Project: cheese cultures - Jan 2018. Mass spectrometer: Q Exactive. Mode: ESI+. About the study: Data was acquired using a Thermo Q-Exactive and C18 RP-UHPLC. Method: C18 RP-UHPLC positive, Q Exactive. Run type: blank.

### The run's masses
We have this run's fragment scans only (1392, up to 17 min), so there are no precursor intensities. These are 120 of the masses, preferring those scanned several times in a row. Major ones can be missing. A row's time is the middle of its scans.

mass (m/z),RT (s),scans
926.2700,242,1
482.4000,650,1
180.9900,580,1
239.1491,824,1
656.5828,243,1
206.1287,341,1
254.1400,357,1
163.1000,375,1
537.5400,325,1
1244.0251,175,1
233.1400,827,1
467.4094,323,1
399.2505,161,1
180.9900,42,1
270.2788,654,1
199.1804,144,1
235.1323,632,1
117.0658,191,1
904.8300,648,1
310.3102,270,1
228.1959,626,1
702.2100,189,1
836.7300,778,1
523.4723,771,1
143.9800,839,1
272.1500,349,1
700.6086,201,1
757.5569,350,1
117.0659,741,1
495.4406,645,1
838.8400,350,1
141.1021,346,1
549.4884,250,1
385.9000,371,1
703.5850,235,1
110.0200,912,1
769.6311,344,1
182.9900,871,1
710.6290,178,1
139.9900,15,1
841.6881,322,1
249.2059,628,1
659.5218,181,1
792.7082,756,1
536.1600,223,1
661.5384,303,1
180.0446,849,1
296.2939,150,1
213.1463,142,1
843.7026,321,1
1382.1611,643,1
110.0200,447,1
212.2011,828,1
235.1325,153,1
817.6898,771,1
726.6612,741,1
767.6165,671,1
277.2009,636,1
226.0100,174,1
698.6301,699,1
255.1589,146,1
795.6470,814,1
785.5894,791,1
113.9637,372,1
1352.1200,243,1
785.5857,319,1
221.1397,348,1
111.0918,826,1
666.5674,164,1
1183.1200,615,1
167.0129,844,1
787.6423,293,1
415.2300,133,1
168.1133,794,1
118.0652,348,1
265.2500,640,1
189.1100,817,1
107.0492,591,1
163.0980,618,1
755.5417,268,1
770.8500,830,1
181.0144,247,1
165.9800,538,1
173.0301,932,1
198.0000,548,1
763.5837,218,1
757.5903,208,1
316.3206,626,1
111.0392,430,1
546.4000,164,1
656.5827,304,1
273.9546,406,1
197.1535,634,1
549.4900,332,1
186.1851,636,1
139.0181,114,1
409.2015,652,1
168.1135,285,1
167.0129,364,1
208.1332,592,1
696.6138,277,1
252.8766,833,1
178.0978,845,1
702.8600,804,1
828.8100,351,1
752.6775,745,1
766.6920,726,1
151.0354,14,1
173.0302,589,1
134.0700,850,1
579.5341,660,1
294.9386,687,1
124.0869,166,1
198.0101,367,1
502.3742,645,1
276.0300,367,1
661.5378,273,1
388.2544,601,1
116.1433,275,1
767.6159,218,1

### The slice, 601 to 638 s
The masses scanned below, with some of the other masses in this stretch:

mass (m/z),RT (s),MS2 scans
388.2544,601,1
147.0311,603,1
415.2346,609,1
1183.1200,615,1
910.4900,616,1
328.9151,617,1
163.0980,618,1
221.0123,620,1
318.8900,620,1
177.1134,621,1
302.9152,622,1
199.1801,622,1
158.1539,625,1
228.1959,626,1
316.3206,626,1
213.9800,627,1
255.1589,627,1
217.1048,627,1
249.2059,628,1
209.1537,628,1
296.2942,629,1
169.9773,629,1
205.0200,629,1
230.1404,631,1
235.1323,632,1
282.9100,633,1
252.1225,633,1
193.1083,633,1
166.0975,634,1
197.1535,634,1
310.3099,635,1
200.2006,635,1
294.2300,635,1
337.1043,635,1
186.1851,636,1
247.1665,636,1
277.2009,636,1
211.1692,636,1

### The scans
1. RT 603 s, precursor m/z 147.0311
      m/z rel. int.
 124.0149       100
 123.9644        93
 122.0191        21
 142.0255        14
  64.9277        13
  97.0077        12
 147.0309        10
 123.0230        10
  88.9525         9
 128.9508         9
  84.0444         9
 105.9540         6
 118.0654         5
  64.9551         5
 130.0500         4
Small ions: 84.0444 C4H6NO+.

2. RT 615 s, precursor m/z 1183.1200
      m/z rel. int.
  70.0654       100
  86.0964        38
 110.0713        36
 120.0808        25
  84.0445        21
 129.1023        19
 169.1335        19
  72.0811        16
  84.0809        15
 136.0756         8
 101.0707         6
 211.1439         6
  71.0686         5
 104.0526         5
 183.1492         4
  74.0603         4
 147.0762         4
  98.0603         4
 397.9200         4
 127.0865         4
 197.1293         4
Small ions: 169.1335 C9H17N2O+, 129.1023 C6H13N2O+, 120.0808 C8H10N+, 110.0713 C5H8N3+, 101.0707 C4H9N2O+, 86.0964 C5H12N+, 84.0809 C5H10N+, 84.0445 C4H6NO+, 72.0811 C4H10N+, 70.0654 C4H8N+.

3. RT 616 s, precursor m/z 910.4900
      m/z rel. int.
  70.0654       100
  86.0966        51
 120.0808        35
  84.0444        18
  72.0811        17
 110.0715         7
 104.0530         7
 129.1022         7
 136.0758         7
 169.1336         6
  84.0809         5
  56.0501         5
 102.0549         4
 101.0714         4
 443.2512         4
Small ions: 169.1336 C9H17N2O+, 136.0758 C8H10NO+, 129.1022 C6H13N2O+, 120.0808 C8H10N+, 86.0966 C5H12N+, 84.0809 C5H10N+, 84.0444 C4H6NO+, 72.0811 C4H10N+, 70.0654 C4H8N+.

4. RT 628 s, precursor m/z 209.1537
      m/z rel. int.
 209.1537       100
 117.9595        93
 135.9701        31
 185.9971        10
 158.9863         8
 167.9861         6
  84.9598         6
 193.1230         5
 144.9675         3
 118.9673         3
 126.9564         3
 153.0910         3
Tentative composition C13H21O2+. This spectrum alone may not be enough to confirm it. Some main peaks are unassigned, so the spectrum may be mixed.

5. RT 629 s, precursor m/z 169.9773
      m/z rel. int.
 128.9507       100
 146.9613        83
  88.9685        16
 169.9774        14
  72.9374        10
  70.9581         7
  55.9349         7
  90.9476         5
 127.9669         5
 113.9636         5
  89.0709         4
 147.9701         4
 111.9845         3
Likely inorganic or metal-containing ion.

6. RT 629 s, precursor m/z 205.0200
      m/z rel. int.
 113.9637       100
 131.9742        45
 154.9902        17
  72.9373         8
Likely inorganic or metal-containing ion.

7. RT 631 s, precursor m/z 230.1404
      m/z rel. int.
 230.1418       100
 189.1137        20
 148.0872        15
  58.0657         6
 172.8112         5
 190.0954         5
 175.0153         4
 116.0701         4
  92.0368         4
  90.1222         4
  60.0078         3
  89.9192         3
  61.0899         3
Small ions: 58.0657 C3H8N+.

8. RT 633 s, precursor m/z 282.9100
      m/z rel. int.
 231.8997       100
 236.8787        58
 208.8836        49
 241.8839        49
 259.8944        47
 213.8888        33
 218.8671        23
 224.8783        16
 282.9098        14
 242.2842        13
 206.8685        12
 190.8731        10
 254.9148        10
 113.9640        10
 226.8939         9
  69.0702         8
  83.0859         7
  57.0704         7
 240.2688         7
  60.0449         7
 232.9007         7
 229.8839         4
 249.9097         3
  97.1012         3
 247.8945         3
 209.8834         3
Likely inorganic or metal-containing ion.

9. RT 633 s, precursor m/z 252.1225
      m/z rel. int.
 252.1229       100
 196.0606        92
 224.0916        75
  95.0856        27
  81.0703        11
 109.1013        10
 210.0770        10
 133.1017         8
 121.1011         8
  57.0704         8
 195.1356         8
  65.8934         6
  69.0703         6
[M+H]+ of C13H17NO4; a weak lead is CCOC(=O)c1cc(C(=O)OCC)c(C)nc1C or something close to it. Likely class: Pyridines and derivatives.
Peak formulas, by exact mass: 57.0704: C4H9+ | 69.0703: C5H9+ | 81.0703: C6H9+ | 95.0856: C7H11+ | 109.1013: C8H13+ | 121.1011: C9H13+ | 133.1017: C10H13+ | 196.0606: C9H10NO4+ loss of C4H8 | 210.0770: C10H12NO4+ loss of C3H6 | 224.0916: C11H14NO4+ loss of C2H4 | 252.1229: C13H18NO4+ precursor
Structure candidates for C13H17NO4 [M+H]+, most likely first: 0.40 CCOC(=O)c1cc(C(=O)OCC)c(C)nc1C | 0.08 diethyl 2-ethylpyridine-3,5-dicarboxylate, CCOC(=O)c1cnc(CC)c(C(=O)OCC)c1 | 0.52 something else

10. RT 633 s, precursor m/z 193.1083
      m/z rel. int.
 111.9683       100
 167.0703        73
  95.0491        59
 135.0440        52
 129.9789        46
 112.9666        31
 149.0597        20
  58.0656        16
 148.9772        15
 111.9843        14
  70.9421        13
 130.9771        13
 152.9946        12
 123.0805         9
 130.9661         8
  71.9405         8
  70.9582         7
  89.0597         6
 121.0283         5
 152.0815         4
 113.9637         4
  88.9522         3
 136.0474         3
Tentative composition C9H13N4O+. This ion alone may not settle the call. Some main peaks are unassigned, so the spectrum may be mixed.

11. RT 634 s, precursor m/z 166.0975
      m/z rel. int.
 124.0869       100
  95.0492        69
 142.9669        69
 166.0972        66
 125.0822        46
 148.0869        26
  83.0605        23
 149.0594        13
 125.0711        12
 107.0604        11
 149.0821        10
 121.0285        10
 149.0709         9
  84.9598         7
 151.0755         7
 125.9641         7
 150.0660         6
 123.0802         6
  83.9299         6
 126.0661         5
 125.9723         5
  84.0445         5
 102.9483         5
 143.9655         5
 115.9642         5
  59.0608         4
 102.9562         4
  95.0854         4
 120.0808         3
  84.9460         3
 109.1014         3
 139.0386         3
C8H12N3O+; most likely C8H11N3O as [M+H]+. No structure assigned.
Peak formulas, by exact mass: 59.0608: C2H7N2+ | 83.0605: C4H7N2+ loss of C4H5NO | 84.0445: C4H6NO+ loss of C4H6N2 | 95.0492: C6H7O+ loss of C2H5N3 | 107.0604: C6H7N2+ loss of C2H5NO | 124.0869: C6H10N3+ loss of C2H2O | 125.0711: C6H9N2O+ loss of C2H3N | 126.0661: C5H8N3O+ loss of C3H4 | 148.0869: C8H10N3+ loss of H2O | 149.0709: C8H9N2O+ loss of NH3 | 150.0660: C7H8N3O+ loss of CH4 | 166.0972: C8H12N3O+ precursor

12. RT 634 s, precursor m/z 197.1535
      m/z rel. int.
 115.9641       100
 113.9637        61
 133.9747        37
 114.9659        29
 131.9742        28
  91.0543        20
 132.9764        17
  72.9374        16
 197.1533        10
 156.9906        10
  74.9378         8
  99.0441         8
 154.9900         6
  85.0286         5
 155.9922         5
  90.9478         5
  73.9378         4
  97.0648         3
Tentative composition C12H21O2+. Some main peaks are unassigned, so the spectrum may be mixed.

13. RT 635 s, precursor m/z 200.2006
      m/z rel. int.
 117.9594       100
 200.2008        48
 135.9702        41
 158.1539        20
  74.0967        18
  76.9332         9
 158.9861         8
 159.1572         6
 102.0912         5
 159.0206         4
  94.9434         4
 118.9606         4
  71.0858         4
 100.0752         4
C12H26NO+; most likely C12H25NO as [M+H]+. No structure assigned. Some main peaks are unassigned, so the spectrum may be mixed.

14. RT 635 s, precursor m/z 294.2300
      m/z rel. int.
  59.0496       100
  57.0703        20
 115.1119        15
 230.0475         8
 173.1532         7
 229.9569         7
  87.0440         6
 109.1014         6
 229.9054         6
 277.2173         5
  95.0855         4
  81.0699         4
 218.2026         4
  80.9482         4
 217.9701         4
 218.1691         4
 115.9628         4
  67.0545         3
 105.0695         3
Small ions: 115.1119 C7H15O+, 87.0440 C4H7O2+, 59.0496 C3H7O+, 57.0703 C4H9+.

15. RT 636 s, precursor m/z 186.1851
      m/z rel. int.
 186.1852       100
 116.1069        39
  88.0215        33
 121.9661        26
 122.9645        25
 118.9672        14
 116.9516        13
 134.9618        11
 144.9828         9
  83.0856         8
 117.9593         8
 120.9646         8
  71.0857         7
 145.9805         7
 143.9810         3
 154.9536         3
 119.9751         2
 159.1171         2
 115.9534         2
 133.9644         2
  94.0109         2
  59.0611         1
Tentative composition C11H24NO+.

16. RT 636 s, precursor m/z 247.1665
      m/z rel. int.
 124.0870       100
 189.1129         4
[2M+H]+ of C6H9N3; best candidate, uncertain: 2-amino-4,6-dimethylpyrimidine, Cc1cc(C)nc(N)n1. This ion alone may not settle the call.
Peak formulas, by exact mass: 124.0870: C6H10N3+

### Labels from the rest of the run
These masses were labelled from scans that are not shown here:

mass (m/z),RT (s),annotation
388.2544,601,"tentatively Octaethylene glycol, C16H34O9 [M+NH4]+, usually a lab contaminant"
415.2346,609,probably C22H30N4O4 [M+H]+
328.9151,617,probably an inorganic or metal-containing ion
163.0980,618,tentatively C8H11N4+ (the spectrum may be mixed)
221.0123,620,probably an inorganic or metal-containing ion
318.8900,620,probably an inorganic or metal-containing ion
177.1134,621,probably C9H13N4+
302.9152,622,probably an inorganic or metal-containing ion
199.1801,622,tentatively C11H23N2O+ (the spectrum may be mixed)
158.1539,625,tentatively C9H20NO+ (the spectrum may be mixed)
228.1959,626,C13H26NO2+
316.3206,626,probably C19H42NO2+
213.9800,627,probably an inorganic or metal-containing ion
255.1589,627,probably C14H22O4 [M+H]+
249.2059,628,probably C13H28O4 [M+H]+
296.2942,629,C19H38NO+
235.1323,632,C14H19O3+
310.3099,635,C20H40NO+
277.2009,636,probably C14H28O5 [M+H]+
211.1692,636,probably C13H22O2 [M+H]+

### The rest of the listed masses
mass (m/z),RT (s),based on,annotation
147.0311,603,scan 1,unknown
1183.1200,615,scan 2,unknown
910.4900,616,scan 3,unknown
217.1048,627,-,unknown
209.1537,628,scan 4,tentatively C13H21O2+ (the spectrum may be mixed)
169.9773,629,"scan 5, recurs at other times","probably an inorganic or metal-containing ion (perhaps background, or a peak's tail)"
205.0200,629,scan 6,probably an inorganic or metal-containing ion
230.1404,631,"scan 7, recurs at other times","unknown (perhaps background, or a peak's tail)"
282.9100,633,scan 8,probably an inorganic or metal-containing ion
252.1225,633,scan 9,"tentatively CCOC(=O)c1cc(C(=O)OCC)c(C)nc1C or an isomer, C13H17NO4 [M+H]+"
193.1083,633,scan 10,tentatively C9H13N4O+ (the spectrum may be mixed)
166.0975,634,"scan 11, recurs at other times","probably C8H11N3O [M+H]+ (perhaps background, or a peak's tail)"
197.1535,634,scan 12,tentatively C12H21O2+ (the spectrum may be mixed)
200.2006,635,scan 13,probably C12H25NO [M+H]+ (the spectrum may be mixed)
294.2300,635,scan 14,unknown
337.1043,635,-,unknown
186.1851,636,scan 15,tentatively C11H24NO+
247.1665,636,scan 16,"tentatively 2-amino-4,6-dimethylpyrimidine, C6H9N3 [2M+H]+"